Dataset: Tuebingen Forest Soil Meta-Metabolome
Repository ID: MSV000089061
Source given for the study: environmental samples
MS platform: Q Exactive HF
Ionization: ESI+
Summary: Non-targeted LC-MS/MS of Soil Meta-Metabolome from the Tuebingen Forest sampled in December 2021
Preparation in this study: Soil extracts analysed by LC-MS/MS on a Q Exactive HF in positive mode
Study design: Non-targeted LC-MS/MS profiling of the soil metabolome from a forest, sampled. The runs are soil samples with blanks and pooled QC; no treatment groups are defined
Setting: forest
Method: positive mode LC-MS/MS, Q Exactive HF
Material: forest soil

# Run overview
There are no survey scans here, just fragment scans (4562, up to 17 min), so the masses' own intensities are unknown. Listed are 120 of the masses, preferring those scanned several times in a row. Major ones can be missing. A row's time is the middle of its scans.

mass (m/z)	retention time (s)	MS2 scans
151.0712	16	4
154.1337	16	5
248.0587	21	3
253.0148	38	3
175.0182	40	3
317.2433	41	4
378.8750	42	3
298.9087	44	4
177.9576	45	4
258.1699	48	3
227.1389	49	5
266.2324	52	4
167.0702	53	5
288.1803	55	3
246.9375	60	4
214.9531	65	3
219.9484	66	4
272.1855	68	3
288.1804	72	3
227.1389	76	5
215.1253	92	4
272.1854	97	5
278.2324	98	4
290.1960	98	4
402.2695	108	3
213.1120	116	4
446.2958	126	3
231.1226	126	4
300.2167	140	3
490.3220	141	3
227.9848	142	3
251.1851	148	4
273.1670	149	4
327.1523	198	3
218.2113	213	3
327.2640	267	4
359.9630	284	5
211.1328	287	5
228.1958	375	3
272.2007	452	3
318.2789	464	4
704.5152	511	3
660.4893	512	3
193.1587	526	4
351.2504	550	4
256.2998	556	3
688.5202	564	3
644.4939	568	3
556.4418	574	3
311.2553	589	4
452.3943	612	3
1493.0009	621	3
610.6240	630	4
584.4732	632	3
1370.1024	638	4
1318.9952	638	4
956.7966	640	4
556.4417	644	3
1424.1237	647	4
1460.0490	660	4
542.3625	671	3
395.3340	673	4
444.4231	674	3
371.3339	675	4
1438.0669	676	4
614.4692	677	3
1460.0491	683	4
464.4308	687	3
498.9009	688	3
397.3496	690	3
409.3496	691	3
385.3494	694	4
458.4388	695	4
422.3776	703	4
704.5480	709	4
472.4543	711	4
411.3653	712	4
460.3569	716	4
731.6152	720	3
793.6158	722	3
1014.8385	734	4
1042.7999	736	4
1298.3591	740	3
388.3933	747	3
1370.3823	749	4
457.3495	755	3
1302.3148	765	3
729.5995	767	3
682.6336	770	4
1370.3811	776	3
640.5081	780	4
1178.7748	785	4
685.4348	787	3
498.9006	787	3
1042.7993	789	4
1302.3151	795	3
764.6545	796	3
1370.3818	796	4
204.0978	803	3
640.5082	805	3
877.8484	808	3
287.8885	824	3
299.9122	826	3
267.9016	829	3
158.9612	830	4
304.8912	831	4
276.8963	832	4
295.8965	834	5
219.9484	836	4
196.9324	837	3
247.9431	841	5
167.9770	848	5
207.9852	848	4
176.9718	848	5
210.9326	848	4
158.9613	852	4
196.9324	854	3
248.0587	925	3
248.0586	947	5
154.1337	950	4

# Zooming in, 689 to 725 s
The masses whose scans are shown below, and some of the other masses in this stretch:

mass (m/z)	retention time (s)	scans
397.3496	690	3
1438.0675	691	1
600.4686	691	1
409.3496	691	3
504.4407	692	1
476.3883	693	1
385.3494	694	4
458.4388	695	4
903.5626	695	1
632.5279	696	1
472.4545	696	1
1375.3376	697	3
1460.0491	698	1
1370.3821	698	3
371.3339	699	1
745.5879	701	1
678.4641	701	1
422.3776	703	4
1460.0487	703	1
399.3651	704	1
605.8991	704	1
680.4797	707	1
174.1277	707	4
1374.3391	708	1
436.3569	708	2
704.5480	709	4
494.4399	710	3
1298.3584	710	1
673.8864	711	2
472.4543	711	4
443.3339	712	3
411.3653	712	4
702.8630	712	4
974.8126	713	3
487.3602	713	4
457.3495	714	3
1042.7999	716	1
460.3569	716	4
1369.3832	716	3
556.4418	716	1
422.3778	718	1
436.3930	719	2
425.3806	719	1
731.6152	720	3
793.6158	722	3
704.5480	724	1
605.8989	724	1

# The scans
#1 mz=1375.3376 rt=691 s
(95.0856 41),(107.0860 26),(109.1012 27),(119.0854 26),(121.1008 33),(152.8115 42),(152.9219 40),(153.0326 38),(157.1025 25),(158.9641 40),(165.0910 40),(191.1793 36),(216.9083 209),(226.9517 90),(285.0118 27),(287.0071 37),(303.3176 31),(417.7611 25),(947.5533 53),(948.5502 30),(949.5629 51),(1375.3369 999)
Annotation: By mass alone: 109.1012 C8H13+, 107.0860 C8H11+, 95.0856 C7H11+.

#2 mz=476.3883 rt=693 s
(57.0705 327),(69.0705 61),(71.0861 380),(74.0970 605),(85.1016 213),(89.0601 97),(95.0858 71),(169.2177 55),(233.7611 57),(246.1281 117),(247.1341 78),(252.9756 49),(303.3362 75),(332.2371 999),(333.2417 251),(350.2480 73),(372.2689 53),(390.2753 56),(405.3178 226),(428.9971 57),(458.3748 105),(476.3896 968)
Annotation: By mass alone: 95.0858 C7H11+, 89.0601 C4H9O2+, 85.1016 C6H13+, 74.0970 C4H12N+, 71.0861 C5H11+, 69.0705 C5H9+, 57.0705 C4H9+.

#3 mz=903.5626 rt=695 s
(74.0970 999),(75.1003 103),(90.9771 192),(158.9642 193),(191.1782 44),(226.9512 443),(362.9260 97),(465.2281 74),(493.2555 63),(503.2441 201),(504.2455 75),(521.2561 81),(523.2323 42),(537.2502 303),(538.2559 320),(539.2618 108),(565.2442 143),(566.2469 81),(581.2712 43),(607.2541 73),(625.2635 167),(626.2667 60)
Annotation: C55H75N4O7+; most likely C55H74N4O7 as [M+H]+. No structure assigned. A better scan would help confirm this. Confidence 0.78.
Peak assignments: 74.0970 C4H12N+; 465.2281 C28H33O6+; 537.2502 C32H33N4O4+; 538.2559 C29H36N3O7+

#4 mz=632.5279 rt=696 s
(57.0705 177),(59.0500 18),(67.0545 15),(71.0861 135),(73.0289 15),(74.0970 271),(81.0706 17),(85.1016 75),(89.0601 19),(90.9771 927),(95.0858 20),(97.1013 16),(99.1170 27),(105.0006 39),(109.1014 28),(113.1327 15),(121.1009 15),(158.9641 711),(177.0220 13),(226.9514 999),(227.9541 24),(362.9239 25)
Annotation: By mass alone: 85.1016 C6H13+, 74.0970 C4H12N+, 71.0861 C5H11+.

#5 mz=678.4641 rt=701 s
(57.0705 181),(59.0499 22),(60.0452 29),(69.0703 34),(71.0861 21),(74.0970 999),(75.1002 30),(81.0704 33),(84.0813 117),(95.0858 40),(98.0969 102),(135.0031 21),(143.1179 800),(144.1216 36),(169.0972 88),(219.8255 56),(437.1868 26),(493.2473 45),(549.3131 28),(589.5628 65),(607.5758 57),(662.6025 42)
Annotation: By mass alone: 169.0972 C8H13N2O2+, 143.1179 C7H15N2O+, 98.0969 C6H12N+, 84.0813 C5H10N+, 74.0970 C4H12N+.

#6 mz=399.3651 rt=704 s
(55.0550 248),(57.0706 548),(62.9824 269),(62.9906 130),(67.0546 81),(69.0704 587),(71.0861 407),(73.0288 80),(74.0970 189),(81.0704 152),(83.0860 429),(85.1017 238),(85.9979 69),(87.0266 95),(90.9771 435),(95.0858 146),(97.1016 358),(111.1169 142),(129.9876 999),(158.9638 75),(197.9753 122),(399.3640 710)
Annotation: By mass alone: 111.1169 C8H15+, 97.1016 C7H13+, 95.0858 C7H11+, 85.1017 C6H13+, 83.0860 C6H11+, 81.0704 C6H9+, 74.0970 C4H12N+, 73.0288 C3H5O2+, 71.0861 C5H11+, 69.0704 C5H9+, 67.0546 C5H7+.

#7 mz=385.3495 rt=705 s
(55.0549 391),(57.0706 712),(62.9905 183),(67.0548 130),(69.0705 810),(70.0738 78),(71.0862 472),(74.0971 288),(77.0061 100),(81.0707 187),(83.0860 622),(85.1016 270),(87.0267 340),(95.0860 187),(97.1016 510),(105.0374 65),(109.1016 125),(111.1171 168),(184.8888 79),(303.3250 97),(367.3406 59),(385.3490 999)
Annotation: By mass alone: 111.1171 C8H15+, 109.1016 C8H13+, 97.1016 C7H13+, 95.0860 C7H11+, 85.1016 C6H13+, 83.0860 C6H11+, 74.0971 C4H12N+, 71.0862 C5H11+, 69.0705 C5H9+, 67.0548 C5H7+.

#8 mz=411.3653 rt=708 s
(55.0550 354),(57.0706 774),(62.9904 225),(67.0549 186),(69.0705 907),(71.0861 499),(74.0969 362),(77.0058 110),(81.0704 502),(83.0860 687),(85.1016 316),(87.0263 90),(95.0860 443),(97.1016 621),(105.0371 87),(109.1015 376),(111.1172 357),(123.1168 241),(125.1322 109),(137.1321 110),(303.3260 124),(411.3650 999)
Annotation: By mass alone: 123.1168 C9H15+, 111.1172 C8H15+, 109.1015 C8H13+, 97.1016 C7H13+, 95.0860 C7H11+, 85.1016 C6H13+, 83.0860 C6H11+, 81.0704 C6H9+, 74.0969 C4H12N+, 71.0861 C5H11+, 69.0705 C5H9+.

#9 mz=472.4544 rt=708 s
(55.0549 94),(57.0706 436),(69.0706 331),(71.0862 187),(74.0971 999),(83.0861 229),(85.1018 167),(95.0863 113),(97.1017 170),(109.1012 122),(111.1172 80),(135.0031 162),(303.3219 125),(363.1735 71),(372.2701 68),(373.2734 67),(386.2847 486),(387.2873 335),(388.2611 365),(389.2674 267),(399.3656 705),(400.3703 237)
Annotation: By mass alone: 111.1172 C8H15+, 109.1012 C8H13+, 97.1017 C7H13+, 85.1018 C6H13+, 83.0861 C6H11+, 74.0971 C4H12N+, 71.0862 C5H11+.

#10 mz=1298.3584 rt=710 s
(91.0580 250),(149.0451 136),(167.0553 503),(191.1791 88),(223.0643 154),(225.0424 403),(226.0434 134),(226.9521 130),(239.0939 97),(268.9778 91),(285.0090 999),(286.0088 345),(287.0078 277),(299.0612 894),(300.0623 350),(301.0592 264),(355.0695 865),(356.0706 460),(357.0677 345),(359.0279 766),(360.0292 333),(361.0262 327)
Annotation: Reads as siloxane background ion. Confidence 0.95.

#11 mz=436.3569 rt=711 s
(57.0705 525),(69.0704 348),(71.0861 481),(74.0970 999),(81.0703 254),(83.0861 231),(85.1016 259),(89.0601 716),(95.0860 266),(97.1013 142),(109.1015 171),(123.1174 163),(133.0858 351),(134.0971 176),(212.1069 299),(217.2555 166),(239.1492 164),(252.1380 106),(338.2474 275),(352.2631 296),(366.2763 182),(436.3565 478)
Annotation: Ion formula probably C30H46NO+. This ion alone may not settle the call. Confidence 0.69.
Peak assignments: 57.0705 C4H9+; 69.0704 C5H9+; 71.0861 C5H11+; 74.0970 C4H12N+; 81.0703 C6H9+; 83.0861 C6H11+; 85.1016 C6H13+; 95.0860 C7H11+; 97.1013 C7H13+; 109.1015 C8H13+; 123.1174 C9H15+; 134.0971 C9H12N+; 212.1069 C14H14NO+; 436.3565 precursor

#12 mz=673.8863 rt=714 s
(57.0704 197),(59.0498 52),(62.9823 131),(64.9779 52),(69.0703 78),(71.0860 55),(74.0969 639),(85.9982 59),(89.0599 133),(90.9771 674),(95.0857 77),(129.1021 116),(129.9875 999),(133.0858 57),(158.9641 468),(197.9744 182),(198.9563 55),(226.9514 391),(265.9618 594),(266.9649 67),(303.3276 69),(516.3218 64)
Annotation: Reads as inorganic or metal-containing ion. A better scan would help confirm this. Confidence 0.78.

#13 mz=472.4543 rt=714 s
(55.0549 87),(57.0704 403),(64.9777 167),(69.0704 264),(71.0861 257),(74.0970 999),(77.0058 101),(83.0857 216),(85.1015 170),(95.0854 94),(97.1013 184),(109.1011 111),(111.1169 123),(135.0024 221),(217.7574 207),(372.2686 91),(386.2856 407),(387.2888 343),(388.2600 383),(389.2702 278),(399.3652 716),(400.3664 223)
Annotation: By mass alone: 111.1169 C8H15+, 109.1011 C8H13+, 97.1013 C7H13+, 95.0854 C7H11+, 85.1015 C6H13+, 83.0857 C6H11+, 74.0970 C4H12N+, 71.0861 C5H11+, 69.0704 C5H9+, 57.0704 C4H9+.

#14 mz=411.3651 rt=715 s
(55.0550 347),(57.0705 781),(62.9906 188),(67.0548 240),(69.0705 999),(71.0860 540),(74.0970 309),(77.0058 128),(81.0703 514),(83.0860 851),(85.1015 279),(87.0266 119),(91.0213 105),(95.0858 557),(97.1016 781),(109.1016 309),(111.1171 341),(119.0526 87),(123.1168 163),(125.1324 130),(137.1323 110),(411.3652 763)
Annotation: By mass alone: 125.1324 C9H17+, 123.1168 C9H15+, 111.1171 C8H15+, 109.1016 C8H13+, 97.1016 C7H13+, 95.0858 C7H11+, 85.1015 C6H13+, 83.0860 C6H11+, 81.0703 C6H9+, 74.0970 C4H12N+, 71.0860 C5H11+, 69.0705 C5H9+, 67.0548 C5H7+.

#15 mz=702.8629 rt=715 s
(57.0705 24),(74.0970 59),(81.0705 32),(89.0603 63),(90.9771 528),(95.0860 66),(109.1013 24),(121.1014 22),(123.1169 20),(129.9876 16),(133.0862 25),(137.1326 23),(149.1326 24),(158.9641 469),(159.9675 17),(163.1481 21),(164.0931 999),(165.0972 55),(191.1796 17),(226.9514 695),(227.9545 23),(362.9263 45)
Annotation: By mass alone: 164.0931 C7H10N5+, 95.0860 C7H11+, 89.0603 C4H9O2+, 74.0970 C4H12N+.

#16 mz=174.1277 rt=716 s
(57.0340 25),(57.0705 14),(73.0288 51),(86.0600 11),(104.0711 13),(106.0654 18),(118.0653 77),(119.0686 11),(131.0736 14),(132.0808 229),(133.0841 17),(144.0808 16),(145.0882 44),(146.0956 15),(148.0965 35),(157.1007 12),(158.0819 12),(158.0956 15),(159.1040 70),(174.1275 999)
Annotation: C12H16N+; most likely C12H15N as [M+H]+. No structure assigned. A better scan would help confirm this. Confidence 0.87.
Peak assignments: 57.0705 C4H9+; 106.0654 C7H8N+ loss of C5H8; 118.0653 C8H8N+ loss of C4H8; 132.0808 C9H10N+ loss of C3H6; 144.0808 C10H10N+ loss of C2H6; 145.0882 C10H11N+•; 157.1007 C12H13+ loss of NH3; 159.1040 C11H13N+•; 174.1275 precursor
Ranked candidates for C12H15N [M+H]+: 2,2,4-Trimethyl-1,2-dihydroquinoline, CC1=CC(C)(C)Nc2ccccc21 0.39; none of these 0.61

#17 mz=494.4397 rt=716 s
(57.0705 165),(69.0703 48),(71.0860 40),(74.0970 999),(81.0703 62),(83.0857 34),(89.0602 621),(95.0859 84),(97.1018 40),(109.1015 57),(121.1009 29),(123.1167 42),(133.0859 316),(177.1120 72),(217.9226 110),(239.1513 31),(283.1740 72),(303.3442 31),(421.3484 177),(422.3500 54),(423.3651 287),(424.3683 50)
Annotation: Ion formula probably C27H60NO6+. A better scan would help confirm this. Confidence 0.77.
Peak assignments: 57.0705 C4H9+; 69.0703 C5H9+; 71.0860 C5H11+; 81.0703 C6H9+; 95.0859 C7H11+; 97.1018 C7H13+; 109.1015 C8H13+; 123.1167 C9H15+

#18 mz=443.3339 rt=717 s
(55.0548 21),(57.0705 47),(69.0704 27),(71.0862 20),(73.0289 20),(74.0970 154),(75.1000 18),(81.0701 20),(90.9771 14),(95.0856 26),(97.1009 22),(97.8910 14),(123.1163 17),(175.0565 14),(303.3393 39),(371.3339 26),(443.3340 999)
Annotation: The ion is C23H48NaO6+. This ion alone may not settle the call.

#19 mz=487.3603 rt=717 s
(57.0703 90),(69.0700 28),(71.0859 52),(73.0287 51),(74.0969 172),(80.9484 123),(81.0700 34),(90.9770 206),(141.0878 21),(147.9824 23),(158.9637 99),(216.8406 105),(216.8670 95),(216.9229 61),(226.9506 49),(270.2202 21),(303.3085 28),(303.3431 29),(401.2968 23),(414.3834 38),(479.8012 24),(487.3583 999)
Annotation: By mass alone: 81.0700 C6H9+, 74.0969 C4H12N+, 73.0287 C3H5O2+, 71.0859 C5H11+, 69.0700 C5H9+, 57.0703 C4H9+.

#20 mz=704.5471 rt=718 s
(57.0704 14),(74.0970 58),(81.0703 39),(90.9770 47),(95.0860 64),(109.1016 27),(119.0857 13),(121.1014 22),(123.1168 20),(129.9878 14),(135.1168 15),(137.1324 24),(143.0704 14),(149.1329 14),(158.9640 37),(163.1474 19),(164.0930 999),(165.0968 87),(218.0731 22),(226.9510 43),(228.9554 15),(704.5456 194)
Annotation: By mass alone: 95.0860 C7H11+, 74.0970 C4H12N+.

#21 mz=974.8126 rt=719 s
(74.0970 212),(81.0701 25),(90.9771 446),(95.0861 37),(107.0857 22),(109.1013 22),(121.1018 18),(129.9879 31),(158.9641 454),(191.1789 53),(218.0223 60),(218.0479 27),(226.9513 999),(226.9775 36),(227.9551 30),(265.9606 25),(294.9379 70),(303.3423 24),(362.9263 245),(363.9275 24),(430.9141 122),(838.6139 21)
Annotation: Reads as salt cluster ion. Confidence 0.88.

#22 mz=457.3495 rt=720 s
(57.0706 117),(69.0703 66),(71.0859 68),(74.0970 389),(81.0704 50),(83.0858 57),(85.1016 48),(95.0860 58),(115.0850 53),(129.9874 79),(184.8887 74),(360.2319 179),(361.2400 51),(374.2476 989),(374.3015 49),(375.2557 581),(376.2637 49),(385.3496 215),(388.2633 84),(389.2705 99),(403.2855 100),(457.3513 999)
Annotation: Ion formula probably C24H50NaO6+. This ion alone may not settle the call. Some main peaks are unassigned, so the spectrum may be mixed.

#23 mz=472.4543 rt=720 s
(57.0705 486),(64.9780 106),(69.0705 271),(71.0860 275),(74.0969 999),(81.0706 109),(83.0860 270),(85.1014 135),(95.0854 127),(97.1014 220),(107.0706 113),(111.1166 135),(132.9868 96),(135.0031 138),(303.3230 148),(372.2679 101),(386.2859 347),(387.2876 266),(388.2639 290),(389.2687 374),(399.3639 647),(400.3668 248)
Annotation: By mass alone: 107.0706 C4H11O3+, 97.1014 C7H13+, 95.0854 C7H11+, 85.1014 C6H13+, 83.0860 C6H11+, 74.0969 C4H12N+, 71.0860 C5H11+, 69.0705 C5H9+.

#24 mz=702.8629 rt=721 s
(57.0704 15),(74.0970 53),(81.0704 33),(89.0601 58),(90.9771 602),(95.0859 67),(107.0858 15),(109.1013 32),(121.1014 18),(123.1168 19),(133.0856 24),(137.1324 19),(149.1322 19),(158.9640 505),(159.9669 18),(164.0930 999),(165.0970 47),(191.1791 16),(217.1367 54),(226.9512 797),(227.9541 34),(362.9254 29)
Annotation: By mass alone: 95.0859 C7H11+, 89.0601 C4H9O2+, 74.0970 C4H12N+.

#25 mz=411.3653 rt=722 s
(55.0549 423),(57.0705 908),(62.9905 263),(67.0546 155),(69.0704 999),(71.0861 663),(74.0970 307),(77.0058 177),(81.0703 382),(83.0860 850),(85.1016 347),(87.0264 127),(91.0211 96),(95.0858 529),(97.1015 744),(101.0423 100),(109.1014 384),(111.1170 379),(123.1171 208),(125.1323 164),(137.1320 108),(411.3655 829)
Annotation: By mass alone: 123.1171 C9H15+, 111.1170 C8H15+, 109.1014 C8H13+, 97.1015 C7H13+, 95.0858 C7H11+, 85.1016 C6H13+, 83.0860 C6H11+, 81.0703 C6H9+, 74.0970 C4H12N+, 71.0861 C5H11+, 69.0704 C5H9+, 67.0546 C5H7+, 57.0705 C4H9+.

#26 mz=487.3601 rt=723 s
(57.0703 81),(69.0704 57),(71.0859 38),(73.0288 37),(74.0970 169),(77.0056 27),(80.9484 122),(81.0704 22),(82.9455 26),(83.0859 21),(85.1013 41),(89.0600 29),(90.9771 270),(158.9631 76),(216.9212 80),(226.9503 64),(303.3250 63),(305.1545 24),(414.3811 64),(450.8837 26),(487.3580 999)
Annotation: By mass alone: 89.0600 C4H9O2+, 85.1013 C6H13+, 83.0859 C6H11+, 81.0704 C6H9+, 74.0970 C4H12N+, 73.0288 C3H5O2+, 71.0859 C5H11+, 69.0704 C5H9+, 57.0703 C4H9+.

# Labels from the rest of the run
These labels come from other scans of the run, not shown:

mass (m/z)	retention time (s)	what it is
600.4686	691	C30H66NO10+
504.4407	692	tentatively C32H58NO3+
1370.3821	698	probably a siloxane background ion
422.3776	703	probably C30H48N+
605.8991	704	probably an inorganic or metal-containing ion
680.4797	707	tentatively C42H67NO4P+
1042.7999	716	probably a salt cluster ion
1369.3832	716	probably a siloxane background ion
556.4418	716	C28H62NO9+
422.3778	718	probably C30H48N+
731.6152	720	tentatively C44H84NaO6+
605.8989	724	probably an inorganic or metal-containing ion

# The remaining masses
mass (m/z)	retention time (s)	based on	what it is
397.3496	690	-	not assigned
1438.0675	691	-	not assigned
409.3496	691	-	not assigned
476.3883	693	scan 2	not assigned
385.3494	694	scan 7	not assigned
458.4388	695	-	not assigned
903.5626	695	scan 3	probably C55H74N4O7 [M+H]+
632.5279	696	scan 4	not assigned
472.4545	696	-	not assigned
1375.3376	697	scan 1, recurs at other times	not assigned (perhaps background, or a peak's tail)
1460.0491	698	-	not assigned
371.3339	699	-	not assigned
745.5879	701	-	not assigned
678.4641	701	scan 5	not assigned
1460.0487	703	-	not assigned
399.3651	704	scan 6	not assigned
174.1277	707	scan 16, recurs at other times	probably C12H15N [M+H]+ (perhaps background, or a peak's tail)
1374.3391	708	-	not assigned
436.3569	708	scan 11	tentatively C30H46NO+
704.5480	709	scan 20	not assigned
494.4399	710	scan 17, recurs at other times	tentatively C27H60NO6+ (perhaps background, or a peak's tail)
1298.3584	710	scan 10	probably a siloxane background ion
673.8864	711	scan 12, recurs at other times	probably an inorganic or metal-containing ion (perhaps background, or a peak's tail)
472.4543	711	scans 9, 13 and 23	not assigned
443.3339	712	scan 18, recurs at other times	probably C23H48NaO6+ (perhaps background, or a peak's tail)
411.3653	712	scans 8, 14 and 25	not assigned
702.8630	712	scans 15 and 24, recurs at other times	not assigned (perhaps background, or a peak's tail)
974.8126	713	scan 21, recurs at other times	probably a salt cluster ion (perhaps background, or a peak's tail)
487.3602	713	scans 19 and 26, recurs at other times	not assigned (perhaps background, or a peak's tail)
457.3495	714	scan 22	tentatively C24H50NaO6+ (the spectrum may be mixed)
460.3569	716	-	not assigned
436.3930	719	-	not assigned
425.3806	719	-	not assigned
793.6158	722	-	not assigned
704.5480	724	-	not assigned